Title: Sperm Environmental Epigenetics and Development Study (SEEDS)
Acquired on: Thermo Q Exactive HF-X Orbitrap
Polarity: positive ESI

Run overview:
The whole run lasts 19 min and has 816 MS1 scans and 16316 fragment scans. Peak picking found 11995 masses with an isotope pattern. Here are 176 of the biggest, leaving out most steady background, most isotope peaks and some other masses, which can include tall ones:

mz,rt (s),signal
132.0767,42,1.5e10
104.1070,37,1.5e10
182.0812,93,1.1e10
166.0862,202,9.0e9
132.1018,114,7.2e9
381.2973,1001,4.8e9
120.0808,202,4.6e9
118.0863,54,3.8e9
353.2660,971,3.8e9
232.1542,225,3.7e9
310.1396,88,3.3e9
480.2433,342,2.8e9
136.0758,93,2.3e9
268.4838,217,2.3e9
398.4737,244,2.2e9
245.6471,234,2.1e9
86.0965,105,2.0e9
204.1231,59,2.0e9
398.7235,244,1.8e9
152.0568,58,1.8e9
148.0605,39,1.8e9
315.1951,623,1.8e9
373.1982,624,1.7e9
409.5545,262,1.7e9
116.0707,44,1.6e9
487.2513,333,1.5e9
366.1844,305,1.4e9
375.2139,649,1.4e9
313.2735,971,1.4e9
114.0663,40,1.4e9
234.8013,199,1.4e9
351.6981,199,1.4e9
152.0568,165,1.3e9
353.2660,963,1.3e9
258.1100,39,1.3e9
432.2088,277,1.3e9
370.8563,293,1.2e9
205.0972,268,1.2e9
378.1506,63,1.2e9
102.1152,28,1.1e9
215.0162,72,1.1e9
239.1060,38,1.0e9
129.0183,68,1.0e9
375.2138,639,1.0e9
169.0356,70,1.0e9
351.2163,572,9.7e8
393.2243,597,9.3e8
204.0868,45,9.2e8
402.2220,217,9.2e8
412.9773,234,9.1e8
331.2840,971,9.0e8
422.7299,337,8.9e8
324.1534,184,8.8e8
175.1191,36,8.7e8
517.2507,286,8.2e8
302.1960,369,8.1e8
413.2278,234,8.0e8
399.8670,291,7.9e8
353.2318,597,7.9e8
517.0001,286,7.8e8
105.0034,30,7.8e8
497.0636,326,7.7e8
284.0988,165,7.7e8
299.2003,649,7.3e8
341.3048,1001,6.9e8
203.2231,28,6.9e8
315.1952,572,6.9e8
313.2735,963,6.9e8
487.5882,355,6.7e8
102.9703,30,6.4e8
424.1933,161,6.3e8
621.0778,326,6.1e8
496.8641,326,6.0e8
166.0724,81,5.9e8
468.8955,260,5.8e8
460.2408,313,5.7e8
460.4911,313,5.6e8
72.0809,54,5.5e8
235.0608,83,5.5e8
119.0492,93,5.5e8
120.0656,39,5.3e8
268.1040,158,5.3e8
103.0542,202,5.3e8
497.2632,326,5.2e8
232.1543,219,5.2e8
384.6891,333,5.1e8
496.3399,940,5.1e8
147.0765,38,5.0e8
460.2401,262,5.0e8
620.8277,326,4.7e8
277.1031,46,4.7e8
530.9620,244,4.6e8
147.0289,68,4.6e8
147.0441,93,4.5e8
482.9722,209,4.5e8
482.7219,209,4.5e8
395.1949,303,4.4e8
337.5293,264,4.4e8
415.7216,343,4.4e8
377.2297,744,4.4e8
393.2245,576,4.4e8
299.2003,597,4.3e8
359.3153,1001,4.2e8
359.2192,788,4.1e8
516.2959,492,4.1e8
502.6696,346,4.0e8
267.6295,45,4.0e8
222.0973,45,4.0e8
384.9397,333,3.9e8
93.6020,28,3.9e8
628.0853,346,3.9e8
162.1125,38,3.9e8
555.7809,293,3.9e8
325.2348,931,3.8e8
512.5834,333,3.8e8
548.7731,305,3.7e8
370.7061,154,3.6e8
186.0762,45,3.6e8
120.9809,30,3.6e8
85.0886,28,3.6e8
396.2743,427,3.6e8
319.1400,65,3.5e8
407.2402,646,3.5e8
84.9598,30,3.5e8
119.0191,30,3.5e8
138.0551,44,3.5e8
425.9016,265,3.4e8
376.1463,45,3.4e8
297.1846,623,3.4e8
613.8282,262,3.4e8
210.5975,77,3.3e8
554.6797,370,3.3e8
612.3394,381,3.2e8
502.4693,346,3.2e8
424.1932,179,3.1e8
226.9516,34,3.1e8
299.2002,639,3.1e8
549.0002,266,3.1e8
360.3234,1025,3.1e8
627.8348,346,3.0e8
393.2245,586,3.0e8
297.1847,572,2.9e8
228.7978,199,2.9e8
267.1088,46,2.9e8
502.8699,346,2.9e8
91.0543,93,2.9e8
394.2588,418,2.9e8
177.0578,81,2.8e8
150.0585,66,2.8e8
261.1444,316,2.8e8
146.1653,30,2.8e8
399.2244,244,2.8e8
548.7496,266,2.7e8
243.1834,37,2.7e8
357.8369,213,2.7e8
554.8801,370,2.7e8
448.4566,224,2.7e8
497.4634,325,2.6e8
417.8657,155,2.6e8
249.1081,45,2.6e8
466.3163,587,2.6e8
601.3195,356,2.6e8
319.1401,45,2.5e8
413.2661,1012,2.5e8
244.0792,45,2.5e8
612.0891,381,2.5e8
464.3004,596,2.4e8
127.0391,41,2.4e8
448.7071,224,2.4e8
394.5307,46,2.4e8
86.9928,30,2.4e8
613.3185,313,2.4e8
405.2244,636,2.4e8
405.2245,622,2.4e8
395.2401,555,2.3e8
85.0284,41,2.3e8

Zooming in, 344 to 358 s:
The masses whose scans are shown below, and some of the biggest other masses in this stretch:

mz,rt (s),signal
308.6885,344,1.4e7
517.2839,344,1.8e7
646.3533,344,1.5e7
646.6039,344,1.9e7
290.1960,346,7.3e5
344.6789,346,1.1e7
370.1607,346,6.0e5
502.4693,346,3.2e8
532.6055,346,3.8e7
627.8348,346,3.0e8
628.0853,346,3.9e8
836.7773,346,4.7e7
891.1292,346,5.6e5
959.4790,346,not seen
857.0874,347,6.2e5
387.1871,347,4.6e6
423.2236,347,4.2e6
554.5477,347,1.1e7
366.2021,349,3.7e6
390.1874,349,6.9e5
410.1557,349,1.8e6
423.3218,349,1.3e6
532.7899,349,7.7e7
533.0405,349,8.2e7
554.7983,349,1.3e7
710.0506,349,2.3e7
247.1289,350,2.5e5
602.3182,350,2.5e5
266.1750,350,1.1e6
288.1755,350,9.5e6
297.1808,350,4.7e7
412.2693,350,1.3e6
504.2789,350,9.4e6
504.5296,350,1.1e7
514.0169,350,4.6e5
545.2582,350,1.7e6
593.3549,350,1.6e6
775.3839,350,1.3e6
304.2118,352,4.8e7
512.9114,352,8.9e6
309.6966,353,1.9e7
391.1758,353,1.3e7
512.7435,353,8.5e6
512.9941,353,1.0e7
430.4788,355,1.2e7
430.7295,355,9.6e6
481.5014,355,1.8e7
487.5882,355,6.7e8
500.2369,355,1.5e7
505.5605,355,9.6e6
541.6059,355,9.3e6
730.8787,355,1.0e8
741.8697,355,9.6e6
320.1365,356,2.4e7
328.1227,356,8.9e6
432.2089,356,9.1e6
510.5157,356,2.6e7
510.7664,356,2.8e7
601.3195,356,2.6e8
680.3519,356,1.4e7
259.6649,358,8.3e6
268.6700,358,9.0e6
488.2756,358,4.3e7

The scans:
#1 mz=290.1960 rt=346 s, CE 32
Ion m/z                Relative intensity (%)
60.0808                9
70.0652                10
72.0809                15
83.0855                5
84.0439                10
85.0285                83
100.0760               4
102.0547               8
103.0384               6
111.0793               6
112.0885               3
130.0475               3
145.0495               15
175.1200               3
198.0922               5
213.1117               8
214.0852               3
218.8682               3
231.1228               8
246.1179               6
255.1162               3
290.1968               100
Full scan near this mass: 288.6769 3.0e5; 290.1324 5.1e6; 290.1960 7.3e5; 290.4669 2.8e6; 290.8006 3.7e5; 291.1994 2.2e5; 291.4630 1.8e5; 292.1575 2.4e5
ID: Tentatively the lipid CAR 7:0;O (C14H27NO5, [M+H]+). Confidence 0.62. The spectrum may be mixed.
Annotated peaks:
  60.0808: C3H10N+
  70.0652: C4H8N+
  72.0809: C4H10N+
  83.0855: C6H11+
  84.0439: C4H6NO+
  85.0285: C4H5O2+
  100.0760: C5H10NO+
  102.0547: C4H8NO2+
  103.0384: C4H7O3+
  145.0495: C6H9O4+
  213.1117: C11H17O4+
  231.1228: C11H19O5+
  290.1968: C14H28NO5+ precursor

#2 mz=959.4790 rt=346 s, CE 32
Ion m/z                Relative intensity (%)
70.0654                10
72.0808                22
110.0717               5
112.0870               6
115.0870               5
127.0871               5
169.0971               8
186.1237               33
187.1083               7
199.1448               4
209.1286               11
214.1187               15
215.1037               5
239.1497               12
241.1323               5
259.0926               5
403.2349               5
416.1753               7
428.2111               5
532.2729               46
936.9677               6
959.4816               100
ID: C39H67N12O16+; most likely C39H66N12O16 as [M+H]+. No structure assigned. Confidence 0.89.
Annotated peaks:
  70.0654: C4H8N+
  72.0808: C4H10N+
  110.0717: C5H8N3+
  112.0870: C5H10N3+
  115.0870: C5H11N2O+
  127.0871: C6H11N2O+
  169.0971: C8H13N2O2+
  186.1237: C8H16N3O2+
  187.1083: C8H15N2O3+
  199.1448: C10H19N2O2+
  209.1286: C11H17N2O2+
  214.1187: C9H16N3O3+
  241.1323: C13H15N5+•
  259.0926: C10H15N2O6+
  959.4816: C39H67N12O16+ precursor

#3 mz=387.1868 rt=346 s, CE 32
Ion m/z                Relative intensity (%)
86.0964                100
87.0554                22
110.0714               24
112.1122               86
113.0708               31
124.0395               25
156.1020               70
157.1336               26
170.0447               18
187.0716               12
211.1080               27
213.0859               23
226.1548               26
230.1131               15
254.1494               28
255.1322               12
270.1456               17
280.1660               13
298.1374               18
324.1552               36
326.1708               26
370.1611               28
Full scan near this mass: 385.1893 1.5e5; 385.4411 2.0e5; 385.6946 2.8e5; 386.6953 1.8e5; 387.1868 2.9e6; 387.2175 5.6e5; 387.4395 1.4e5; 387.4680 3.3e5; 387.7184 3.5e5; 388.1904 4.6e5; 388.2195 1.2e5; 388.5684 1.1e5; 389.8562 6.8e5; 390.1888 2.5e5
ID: Ion formula probably C16H27N4O7+. Confidence 0.61.
Annotated peaks:
  86.0964: C5H12N+
  87.0554: C3H7N2O+
  110.0714: C5H8N3+
  112.1122: C7H14N+
  113.0708: C5H9N2O+
  124.0395: C6H6NO2+
  156.1020: C8H14NO2+
  157.1336: C8H17N2O+
  170.0447: C7H8NO4+
  187.0716: C7H11N2O4+
  211.1080: C10H15N2O3+
  226.1548: C11H20N3O2+
  230.1131: C9H16N3O4+
  254.1494: C12H20N3O3+
  270.1456: C12H20N3O4+
  280.1660: C14H22N3O3+
  324.1552: C15H22N3O5+
  326.1708: C15H24N3O5+
  370.1611: C16H24N3O7+

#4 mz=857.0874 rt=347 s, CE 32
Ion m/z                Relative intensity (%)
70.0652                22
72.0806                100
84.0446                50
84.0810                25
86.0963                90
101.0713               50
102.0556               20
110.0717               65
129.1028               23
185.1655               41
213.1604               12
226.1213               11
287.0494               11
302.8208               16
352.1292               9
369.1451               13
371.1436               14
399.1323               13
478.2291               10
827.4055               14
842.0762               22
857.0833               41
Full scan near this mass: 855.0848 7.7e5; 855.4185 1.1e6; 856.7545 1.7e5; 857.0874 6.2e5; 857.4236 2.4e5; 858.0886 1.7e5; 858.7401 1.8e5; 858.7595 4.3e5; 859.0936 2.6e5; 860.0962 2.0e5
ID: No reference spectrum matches. Formula: undetermined. By mass alone: 129.1028 C6H13N2O+, 110.0717 C5H8N3+, 102.0556 C4H8NO2+, 101.0713 C4H9N2O+, 86.0963 C5H12N+, 84.0810 C5H10N+, 84.0446 C4H6NO+, 72.0806 C4H10N+, 70.0652 C4H8N+. Commonly read as 110.0717 (histidine immonium), 86.0963 (leucine or isoleucine immonium), 84.0810 (lysine or pipecolate immonium), though other structures fit.

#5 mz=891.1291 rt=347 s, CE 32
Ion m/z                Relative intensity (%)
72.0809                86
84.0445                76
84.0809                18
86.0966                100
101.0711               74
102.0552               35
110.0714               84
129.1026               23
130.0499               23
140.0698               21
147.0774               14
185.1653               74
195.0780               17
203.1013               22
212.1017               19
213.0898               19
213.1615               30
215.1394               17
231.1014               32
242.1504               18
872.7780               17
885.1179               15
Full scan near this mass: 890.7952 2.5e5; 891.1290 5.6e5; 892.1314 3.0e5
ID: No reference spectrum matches. Formula: undetermined. By mass alone: 130.0499 C5H8NO3+, 129.1026 C6H13N2O+, 110.0714 C5H8N3+, 102.0552 C4H8NO2+, 101.0711 C4H9N2O+, 86.0966 C5H12N+, 84.0809 C5H10N+, 84.0445 C4H6NO+, 72.0809 C4H10N+. Commonly read as 110.0714 (histidine immonium), 86.0966 (leucine or isoleucine immonium), 84.0809 (lysine or pipecolate immonium), though other structures fit.

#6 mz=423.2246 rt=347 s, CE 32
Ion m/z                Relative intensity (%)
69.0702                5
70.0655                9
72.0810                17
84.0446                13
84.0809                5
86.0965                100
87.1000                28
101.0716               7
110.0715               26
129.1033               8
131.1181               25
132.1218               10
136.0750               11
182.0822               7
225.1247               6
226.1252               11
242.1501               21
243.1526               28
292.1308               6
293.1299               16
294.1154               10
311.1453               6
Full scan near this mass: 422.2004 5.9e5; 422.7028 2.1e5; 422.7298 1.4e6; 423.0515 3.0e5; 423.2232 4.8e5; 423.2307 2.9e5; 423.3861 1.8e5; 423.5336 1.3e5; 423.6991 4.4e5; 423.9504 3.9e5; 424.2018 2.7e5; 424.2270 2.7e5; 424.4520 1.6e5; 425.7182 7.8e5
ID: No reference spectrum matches. Formula: undetermined. By mass alone: 131.1181 C6H15N2O+, 110.0715 C5H8N3+, 101.0716 C4H9N2O+, 86.0965 C5H12N+, 84.0809 C5H10N+, 84.0446 C4H6NO+, 72.0810 C4H10N+, 70.0655 C4H8N+, 69.0702 C5H9+. Commonly read as 110.0715 (histidine immonium), 86.0965 (leucine or isoleucine immonium), though other structures fit. The spectrum may be mixed.

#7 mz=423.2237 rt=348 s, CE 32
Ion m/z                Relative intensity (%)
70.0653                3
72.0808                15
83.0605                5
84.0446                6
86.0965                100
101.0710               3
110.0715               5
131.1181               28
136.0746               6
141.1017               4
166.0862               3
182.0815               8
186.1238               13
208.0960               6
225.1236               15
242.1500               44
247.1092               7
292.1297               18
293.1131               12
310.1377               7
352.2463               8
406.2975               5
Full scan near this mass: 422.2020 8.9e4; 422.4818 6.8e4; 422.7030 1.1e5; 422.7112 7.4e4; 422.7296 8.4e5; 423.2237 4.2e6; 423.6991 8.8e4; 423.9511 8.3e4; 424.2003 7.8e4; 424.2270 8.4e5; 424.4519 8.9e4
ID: C20H31N4O6+; most likely C20H30N4O6 as [M+H]+. No structure assigned. Confidence 0.98. Likely class: Polypeptides.
Annotated peaks:
  72.0808: C4H10N+
  83.0605: C4H7N2+
  84.0446: C4H6NO+
  86.0965: C5H12N+
  110.0715: C5H8N3+
  131.1181: C6H15N2O+
  182.0815: C9H12NO3+
  186.1238: C8H16N3O2+
  225.1236: C11H17N2O3+
  242.1500: C11H20N3O3+
  292.1297: C14H18N3O4+
  293.1131: C14H17N2O5+
Chance of each structure for C20H30N4O6 [M+H]+:
  0.44 Ile-Gln-Tyr, CCC(C)C(N)C(=O)NC(CCC(N)=O)C(=O)NC(Cc1ccc(O)cc1)C(=O)O
  0.08 Leu-Gln-Tyr, CC(C)CC(N)C(=O)NC(CCC(N)=O)C(=O)NC(Cc1ccc(O)cc1)C(=O)O
  0.48 other

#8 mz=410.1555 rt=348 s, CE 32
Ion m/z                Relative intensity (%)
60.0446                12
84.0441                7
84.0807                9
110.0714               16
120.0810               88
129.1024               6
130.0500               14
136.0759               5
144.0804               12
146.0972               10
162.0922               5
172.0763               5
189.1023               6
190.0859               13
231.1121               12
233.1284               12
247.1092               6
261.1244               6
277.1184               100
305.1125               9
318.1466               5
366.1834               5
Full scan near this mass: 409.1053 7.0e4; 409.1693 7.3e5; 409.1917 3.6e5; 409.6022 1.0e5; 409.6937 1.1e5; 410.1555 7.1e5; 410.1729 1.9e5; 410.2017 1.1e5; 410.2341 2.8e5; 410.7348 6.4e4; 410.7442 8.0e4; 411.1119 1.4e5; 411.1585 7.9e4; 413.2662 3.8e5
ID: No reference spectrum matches. Formula: undetermined. By mass alone: 144.0804 C10H10N+, 130.0500 C5H8NO3+, 129.1024 C6H13N2O+, 120.0810 C8H10N+, 110.0714 C5H8N3+, 84.0807 C5H10N+, 84.0441 C4H6NO+, 60.0446 C2H6NO+. Commonly read as 120.0810 (phenylalanine immonium), 110.0714 (histidine immonium), though other structures fit. The spectrum may be mixed.

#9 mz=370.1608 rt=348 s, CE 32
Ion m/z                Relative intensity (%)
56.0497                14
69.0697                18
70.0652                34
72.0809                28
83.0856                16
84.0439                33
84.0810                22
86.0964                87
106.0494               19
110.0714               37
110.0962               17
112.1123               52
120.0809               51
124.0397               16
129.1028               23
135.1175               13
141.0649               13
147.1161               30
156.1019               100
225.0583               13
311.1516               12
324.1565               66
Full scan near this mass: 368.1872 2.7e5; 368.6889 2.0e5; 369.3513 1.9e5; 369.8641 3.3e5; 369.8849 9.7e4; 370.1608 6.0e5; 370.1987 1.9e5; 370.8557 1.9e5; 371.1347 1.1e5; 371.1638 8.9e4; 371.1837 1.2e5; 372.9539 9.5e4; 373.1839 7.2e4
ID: Ion formula probably C16H24N3O7+. Confidence 0.82. The spectrum may be mixed.
Annotated peaks:
  56.0497: C3H6N+
  69.0697: C5H9+
  70.0652: C4H8N+
  72.0809: C4H10N+
  83.0856: C6H11+
  84.0439: C4H6NO+
  84.0810: C5H10N+
  86.0964: C5H12N+
  106.0494: C3H8NO3+
  110.0714: C5H8N3+
  110.0962: C7H12N+
  112.1123: C7H14N+
  120.0809: C8H10N+
  124.0397: C6H6NO2+
  129.1028: C6H13N2O+
  135.1175: C10H15+
  147.1161: C11H15+
  156.1019: C8H14NO2+
  324.1565: C15H22N3O5+

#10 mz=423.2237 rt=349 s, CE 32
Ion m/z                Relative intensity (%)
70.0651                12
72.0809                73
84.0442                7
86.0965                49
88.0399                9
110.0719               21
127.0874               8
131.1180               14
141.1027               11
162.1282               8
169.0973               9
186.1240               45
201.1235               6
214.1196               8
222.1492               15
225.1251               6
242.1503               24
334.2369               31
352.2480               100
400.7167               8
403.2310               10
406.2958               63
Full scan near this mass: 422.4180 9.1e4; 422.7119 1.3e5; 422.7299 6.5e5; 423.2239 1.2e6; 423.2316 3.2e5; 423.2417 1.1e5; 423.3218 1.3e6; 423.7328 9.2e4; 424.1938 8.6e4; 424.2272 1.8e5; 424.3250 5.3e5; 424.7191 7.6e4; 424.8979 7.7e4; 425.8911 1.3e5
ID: Composition C20H31N4O6+; not identified further. A better scan would help confirm this. Confidence 0.97. The spectrum may be mixed.
Annotated peaks:
  70.0651: C4H8N+
  72.0809: C4H10N+
  84.0442: C4H6NO+
  86.0965: C5H12N+
  88.0399: C3H6NO2+
  110.0719: C5H8N3+
  127.0874: C6H11N2O+
  131.1180: C6H15N2O+
  141.1027: C7H13N2O+
  162.1282: C11H16N+
  169.0973: C8H13N2O2+
  186.1240: C8H16N3O2+
  201.1235: C9H17N2O3+
  214.1196: C9H16N3O3+
  222.1492: C13H20NO2+
  242.1503: C11H20N3O3+
  334.2369: C18H30N4O2+•

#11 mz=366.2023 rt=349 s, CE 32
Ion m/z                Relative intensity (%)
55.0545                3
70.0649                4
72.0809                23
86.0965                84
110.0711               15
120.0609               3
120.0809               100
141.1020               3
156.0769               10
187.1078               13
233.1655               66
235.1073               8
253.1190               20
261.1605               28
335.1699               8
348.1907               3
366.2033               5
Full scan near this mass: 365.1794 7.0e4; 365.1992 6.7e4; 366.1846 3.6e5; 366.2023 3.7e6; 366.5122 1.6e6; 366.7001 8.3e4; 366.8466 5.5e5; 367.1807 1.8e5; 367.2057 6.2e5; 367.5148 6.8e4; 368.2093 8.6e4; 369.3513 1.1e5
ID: Tentatively Phe-Leu-Ser, CC(C)CC(NC(=O)C(N)Cc1ccccc1)C(=O)NC(CO)C(=O)O or a related isomer (C18H27N3O5, [M+H]+). Confidence 0.52. Likely class: Polypeptides.
Annotated peaks:
  72.0809: C4H10N+
  86.0965: C5H12N+
  110.0711: C5H8N3+
  120.0809: C8H10N+
  156.0769: C6H10N3O2+
  187.1078: C8H15N2O3+
  233.1655: C14H21N2O+
  235.1073: C12H15N2O3+
  253.1190: C12H17N2O4+
  261.1605: C15H21N2O2+
  366.2033: C18H28N3O5+ precursor
Chance of each structure for C18H27N3O5 [M+H]+:
  0.17 Phe-Ile-Ser, CCC(C)C(NC(=O)C(N)Cc1ccccc1)C(=O)NC(CO)C(=O)O
  0.17 Phe-Leu-Ser, CC(C)CC(NC(=O)C(N)Cc1ccccc1)C(=O)NC(CO)C(=O)O
  0.03 Leu-Phe-Ser, CC(C)CC(N)C(=O)NC(Cc1ccccc1)C(=O)NC(CO)C(=O)O
  0.63 other

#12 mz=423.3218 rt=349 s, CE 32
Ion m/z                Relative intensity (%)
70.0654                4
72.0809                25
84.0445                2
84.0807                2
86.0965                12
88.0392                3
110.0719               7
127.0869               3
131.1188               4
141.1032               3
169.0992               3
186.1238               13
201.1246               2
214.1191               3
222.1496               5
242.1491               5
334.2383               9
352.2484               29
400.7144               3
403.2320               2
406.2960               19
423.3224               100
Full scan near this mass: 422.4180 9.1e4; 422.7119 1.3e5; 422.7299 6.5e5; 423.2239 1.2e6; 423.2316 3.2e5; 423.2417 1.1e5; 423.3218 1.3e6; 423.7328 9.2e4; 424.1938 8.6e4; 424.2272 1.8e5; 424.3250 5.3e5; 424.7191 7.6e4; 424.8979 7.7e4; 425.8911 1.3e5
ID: Composition C24H43N2O4+; not identified further. A better scan would help confirm this. Confidence 0.94. The spectrum may be mixed.
Annotated peaks:
  70.0654: C4H8N+
  72.0809: C4H10N+
  84.0445: C4H6NO+
  84.0807: C5H10N+
  86.0965: C5H12N+
  88.0392: C3H6NO2+
  127.0869: C6H11N2O+
  131.1188: C6H15N2O+
  141.1032: C7H13N2O+
  222.1496: C13H20NO2+
  334.2383: C20H32NO3+
  352.2484: C20H34NO4+
  406.2960: C24H40NO4+
  423.3224: C24H43N2O4+ precursor

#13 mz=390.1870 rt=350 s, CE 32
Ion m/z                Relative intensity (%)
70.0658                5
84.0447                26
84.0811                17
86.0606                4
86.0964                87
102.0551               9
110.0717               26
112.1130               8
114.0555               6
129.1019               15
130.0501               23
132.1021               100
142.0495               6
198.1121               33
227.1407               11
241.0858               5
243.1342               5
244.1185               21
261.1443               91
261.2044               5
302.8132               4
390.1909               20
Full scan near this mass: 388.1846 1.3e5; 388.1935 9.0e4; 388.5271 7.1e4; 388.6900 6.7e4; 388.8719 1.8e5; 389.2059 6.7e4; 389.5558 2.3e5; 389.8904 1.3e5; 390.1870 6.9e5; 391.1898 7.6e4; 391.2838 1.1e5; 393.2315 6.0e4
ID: C16H28N3O8+; most likely C16H27N3O8 as [M+H]+. No structure assigned. Confidence 0.96. Likely class: Carboxylic acids and derivatives.
Annotated peaks:
  70.0658: C4H8N+
  84.0447: C4H6NO+
  84.0811: C5H10N+
  86.0964: C5H12N+
  102.0551: C4H8NO2+
  110.0717: C5H8N3+
  112.1130: C7H14N+
  114.0555: C5H8NO2+
  129.1019: C6H13N2O+
  130.0501: C5H8NO3+
  132.1021: C6H14NO2+
  142.0495: C6H8NO3+
  198.1121: C10H16NO3+
  241.0858: C15H13O3+
  243.1342: C11H19N2O4+
  244.1185: C11H18NO5+
  261.1443: C11H21N2O5+
  390.1909: C16H28N3O8+ precursor
Chance of each structure for C16H27N3O8 [M+H]+:
  0.19 CC(C)CC(NC(=O)CCC(NC(=O)CCC(N)C(=O)O)C(=O)O)C(=O)O (in silico)
  0.81 other

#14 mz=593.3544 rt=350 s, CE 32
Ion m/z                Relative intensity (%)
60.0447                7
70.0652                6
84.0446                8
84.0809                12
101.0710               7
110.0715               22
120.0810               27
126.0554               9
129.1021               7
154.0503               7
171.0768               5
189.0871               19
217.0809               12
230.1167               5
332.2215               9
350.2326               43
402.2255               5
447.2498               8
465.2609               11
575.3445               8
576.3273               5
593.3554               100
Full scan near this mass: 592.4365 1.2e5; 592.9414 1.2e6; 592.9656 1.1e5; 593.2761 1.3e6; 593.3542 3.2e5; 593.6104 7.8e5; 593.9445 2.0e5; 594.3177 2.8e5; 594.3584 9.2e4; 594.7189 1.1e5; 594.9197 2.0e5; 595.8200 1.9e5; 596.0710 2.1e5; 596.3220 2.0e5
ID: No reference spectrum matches. Candidate ion formulas, none certain: C30H49N4O8+, score 0.94. If right, neutral C30H48N4O8, [M+H]+. Assuming C30H49N4O8+: assigned ions: 576.3273 C30H46N3O8+, 575.3445 C30H47N4O7+, 465.2609 C24H37N2O7+, 447.2498 C24H35N2O6+, 350.2326 C20H32NO4+, 332.2215 C20H30NO3+, 189.0871 C7H13N2O4+, 171.0768 C7H11N2O3+, 154.0503 C7H8NO3+, 129.1021 C6H13N2O+, 126.0554 C6H8NO2+, 120.0810 C8H10N+, 110.0715 C5H8N3+, 101.0710 C4H9N2O+, 84.0809 C5H10N+, 84.0446 C4H6NO+, 70.0652 C4H8N+, 60.0447 C2H6NO+. The spectrum may be mixed.

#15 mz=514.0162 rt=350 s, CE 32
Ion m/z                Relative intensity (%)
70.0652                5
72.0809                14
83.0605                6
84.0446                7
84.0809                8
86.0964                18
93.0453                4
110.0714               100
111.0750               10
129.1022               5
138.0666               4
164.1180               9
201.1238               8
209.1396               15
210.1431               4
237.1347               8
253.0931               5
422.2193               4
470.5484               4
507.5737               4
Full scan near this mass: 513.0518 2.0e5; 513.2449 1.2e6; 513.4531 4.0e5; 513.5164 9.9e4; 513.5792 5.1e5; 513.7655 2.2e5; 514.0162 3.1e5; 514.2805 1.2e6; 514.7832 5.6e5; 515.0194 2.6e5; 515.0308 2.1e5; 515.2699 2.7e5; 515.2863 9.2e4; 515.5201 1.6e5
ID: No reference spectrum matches. Formula: undetermined. By mass alone: 164.1180 C9H14N3+, 129.1022 C6H13N2O+, 110.0714 C5H8N3+, 86.0964 C5H12N+, 84.0809 C5H10N+, 84.0446 C4H6NO+, 83.0605 C4H7N2+, 72.0809 C4H10N+. Commonly read as 110.0714 (histidine immonium), 86.0964 (leucine or isoleucine immonium), though other structures fit. The spectrum may be mixed.

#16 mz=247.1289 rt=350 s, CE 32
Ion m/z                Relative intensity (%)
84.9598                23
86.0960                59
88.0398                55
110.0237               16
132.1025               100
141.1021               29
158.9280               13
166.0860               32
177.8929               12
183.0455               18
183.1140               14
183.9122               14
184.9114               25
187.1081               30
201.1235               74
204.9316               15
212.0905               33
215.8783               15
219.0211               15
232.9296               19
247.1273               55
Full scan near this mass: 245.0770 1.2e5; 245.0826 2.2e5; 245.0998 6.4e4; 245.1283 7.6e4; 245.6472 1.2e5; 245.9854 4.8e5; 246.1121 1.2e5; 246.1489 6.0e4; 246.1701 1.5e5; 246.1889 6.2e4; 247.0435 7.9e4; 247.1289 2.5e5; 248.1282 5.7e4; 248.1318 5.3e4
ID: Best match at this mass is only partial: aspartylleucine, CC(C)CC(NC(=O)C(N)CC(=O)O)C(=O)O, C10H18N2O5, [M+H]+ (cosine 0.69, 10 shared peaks). Candidate ion formulas, none certain: C10H19N2O5+, score 0.79. If right, neutral C10H18N2O5, [M+H]+. Assuming C10H19N2O5+: fragments: 201.1235 C9H17N2O3+, 187.1081 C8H15N2O3+, 166.0860 C9H12NO2+, 141.1021 C7H13N2O+, 132.1025 C6H14NO2+, 110.0237 C5H4NO2+, 88.0398 C3H6NO2+, 86.0960 C5H12N+. Losses from the precursor: CH2O2 to 201.1235, C2H4O2 to 187.1081, CH2O2 + H2O to 183.1140.

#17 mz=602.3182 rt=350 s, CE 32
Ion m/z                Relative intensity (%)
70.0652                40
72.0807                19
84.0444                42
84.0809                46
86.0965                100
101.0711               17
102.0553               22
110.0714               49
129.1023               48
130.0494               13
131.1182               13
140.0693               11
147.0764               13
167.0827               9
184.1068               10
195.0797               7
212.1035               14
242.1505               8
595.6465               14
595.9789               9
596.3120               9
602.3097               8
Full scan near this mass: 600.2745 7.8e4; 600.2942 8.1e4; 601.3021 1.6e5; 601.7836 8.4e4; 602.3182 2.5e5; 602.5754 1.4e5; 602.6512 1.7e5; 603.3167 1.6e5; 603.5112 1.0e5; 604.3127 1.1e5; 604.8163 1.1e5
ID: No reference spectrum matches. Candidate ion formulas, none certain: C30H44N5O8+, score 0.15. By mass alone: 147.0764 C5H11N2O3+, 131.1182 C6H15N2O+, 130.0494 C5H8NO3+, 129.1023 C6H13N2O+, 110.0714 C5H8N3+, 102.0553 C4H8NO2+, 101.0711 C4H9N2O+, 86.0965 C5H12N+, 84.0809 C5H10N+, 84.0444 C4H6NO+, 72.0807 C4H10N+, 70.0652 C4H8N+. Commonly read as 110.0714 (histidine immonium), 86.0965 (leucine or isoleucine immonium), 84.0809 (lysine or pipecolate immonium), though other structures fit. The spectrum may be mixed.

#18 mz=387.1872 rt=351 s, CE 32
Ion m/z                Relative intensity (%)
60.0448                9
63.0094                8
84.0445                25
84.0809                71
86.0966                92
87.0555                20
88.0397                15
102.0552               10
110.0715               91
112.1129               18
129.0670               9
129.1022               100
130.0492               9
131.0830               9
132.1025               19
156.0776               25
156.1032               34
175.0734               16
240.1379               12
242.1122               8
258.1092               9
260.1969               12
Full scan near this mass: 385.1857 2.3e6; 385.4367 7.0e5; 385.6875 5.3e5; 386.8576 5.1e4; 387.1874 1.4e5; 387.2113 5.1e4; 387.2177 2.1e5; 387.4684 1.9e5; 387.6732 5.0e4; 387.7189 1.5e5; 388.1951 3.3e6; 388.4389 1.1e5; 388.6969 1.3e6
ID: Ion formula probably C16H27N4O7+. This ion alone may not settle the call. Confidence 0.76. The spectrum may be mixed.
Annotated peaks:
  60.0448: C2H6NO+
  84.0445: C4H6NO+
  84.0809: C5H10N+
  86.0966: C5H12N+
  87.0555: C3H7N2O+
  88.0397: C3H6NO2+
  102.0552: C4H8NO2+
  110.0715: C5H8N3+
  112.1129: C7H14N+
  129.0670: C5H9N2O2+
  129.1022: C6H13N2O+
  130.0492: C5H8NO3+
  132.1025: C6H14NO2+
  156.0776: C6H10N3O2+
  175.0734: C9H9N3O+•
  240.1379: C14H16N4+•
  258.1092: C10H16N3O5+

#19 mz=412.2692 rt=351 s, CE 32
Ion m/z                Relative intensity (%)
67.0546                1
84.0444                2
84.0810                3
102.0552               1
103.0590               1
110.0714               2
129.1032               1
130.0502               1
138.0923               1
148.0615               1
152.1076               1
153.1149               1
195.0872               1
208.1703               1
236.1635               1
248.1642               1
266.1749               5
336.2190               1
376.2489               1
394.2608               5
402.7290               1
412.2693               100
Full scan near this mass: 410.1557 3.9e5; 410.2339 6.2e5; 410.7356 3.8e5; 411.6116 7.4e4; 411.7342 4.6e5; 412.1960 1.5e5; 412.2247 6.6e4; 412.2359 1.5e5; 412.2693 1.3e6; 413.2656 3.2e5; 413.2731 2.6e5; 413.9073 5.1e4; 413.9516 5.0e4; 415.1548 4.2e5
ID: Ion formula probably C22H38NO6+. Confidence 0.51.
Annotated peaks:
  67.0546: C5H7+
  84.0444: C4H6NO+
  84.0810: C5H10N+
  102.0552: C4H8NO2+
  130.0502: C5H8NO3+
  138.0923: C8H12NO+
  148.0615: C5H10NO4+
  152.1076: C9H14NO+
  195.0872: C7H15O6+
  208.1703: C13H22NO+
  248.1642: C15H22NO2+
  266.1749: C15H24NO3+
  376.2489: C22H34NO4+
  412.2693: C22H38NO6+ precursor

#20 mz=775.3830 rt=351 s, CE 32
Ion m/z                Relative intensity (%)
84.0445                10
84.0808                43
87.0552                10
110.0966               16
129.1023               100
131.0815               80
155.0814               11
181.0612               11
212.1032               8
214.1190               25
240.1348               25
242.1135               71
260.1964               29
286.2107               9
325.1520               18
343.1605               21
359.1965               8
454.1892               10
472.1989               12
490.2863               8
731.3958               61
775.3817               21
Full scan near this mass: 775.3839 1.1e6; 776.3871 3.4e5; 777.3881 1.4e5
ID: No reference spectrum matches. Formula: undetermined. Losses from the precursor: CO2 to 731.3958. By mass alone: 155.0814 C7H11N2O2+, 131.0815 C5H11N2O2+, 129.1023 C6H13N2O+, 110.0966 C7H12N+, 87.0552 C3H7N2O+, 84.0808 C5H10N+, 84.0445 C4H6NO+. Commonly read as 84.0808 (lysine or pipecolate immonium), though other structures fit.

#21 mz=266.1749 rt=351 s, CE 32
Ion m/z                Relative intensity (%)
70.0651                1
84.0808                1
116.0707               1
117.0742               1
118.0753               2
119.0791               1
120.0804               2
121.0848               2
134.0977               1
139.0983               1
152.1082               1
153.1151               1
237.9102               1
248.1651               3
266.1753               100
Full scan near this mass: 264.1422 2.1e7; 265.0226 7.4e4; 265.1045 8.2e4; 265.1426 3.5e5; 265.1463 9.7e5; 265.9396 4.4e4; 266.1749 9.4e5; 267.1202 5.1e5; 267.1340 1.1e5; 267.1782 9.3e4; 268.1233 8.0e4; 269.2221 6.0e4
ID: Ion formula probably C15H24NO3+. Confidence 0.78.
Annotated peaks:
  70.0651: C4H8N+
  84.0808: C5H10N+
  116.0707: C5H10NO2+
  120.0804: C8H10N+
  248.1651: C15H22NO2+
  266.1753: C15H24NO3+ precursor

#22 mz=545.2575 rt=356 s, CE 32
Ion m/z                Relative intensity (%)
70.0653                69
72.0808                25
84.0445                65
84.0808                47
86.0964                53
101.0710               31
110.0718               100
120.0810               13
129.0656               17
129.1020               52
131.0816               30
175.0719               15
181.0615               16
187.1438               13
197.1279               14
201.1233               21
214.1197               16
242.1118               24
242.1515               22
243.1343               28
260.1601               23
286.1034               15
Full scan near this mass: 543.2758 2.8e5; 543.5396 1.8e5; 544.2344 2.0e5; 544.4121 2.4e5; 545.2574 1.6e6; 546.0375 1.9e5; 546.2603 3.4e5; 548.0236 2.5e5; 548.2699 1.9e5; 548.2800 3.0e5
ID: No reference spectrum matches. Formula: undetermined. By mass alone: 131.0816 C5H11N2O2+, 129.1020 C6H13N2O+, 129.0656 C5H9N2O2+, 120.0810 C8H10N+, 101.0710 C4H9N2O+, 86.0964 C5H12N+, 84.0808 C5H10N+, 84.0445 C4H6NO+, 72.0808 C4H10N+, 70.0653 C4H8N+. Commonly read as 86.0964 (leucine or isoleucine immonium), 84.0808 (lysine or pipecolate immonium), 84.0445 (glutamate or glutamine fragment), though other structures fit.

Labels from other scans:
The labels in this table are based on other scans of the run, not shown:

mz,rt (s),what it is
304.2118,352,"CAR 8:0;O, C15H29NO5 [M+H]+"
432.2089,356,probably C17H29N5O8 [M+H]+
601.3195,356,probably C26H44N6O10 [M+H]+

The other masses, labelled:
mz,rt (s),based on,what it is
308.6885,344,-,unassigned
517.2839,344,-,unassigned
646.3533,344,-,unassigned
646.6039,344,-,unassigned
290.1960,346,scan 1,"tentatively CAR 7:0;O, C14H27NO5 [M+H]+ (the spectrum may be mixed)"
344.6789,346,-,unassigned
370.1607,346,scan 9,tentatively C16H24N3O7+ (the spectrum may be mixed)
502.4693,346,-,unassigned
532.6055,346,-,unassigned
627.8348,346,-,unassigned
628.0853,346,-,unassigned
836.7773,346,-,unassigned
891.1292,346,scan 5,unassigned
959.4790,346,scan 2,"probably C39H66N12O16 [M+H]+ (not in the survey scan, so doubtful)"
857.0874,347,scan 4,unassigned
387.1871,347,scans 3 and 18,tentatively C16H27N4O7+
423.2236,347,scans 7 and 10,probably C20H30N4O6 [M+H]+
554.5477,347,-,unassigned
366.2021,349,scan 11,"tentatively Phe-Leu-Ser or an isomer, C18H27N3O5 [M+H]+"
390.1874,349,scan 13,probably C16H27N3O8 [M+H]+
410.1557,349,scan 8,unassigned
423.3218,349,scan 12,probably C24H43N2O4+ (the spectrum may be mixed)
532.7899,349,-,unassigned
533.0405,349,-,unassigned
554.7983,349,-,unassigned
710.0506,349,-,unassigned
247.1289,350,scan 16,unassigned
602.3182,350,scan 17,unassigned
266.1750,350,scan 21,tentatively C15H24NO3+
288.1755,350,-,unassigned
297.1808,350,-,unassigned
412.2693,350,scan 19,tentatively C22H38NO6+
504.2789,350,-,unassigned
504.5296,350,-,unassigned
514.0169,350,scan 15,unassigned
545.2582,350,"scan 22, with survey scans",probably an isotope peak of 544.7583
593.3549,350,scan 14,unassigned
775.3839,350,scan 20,unassigned
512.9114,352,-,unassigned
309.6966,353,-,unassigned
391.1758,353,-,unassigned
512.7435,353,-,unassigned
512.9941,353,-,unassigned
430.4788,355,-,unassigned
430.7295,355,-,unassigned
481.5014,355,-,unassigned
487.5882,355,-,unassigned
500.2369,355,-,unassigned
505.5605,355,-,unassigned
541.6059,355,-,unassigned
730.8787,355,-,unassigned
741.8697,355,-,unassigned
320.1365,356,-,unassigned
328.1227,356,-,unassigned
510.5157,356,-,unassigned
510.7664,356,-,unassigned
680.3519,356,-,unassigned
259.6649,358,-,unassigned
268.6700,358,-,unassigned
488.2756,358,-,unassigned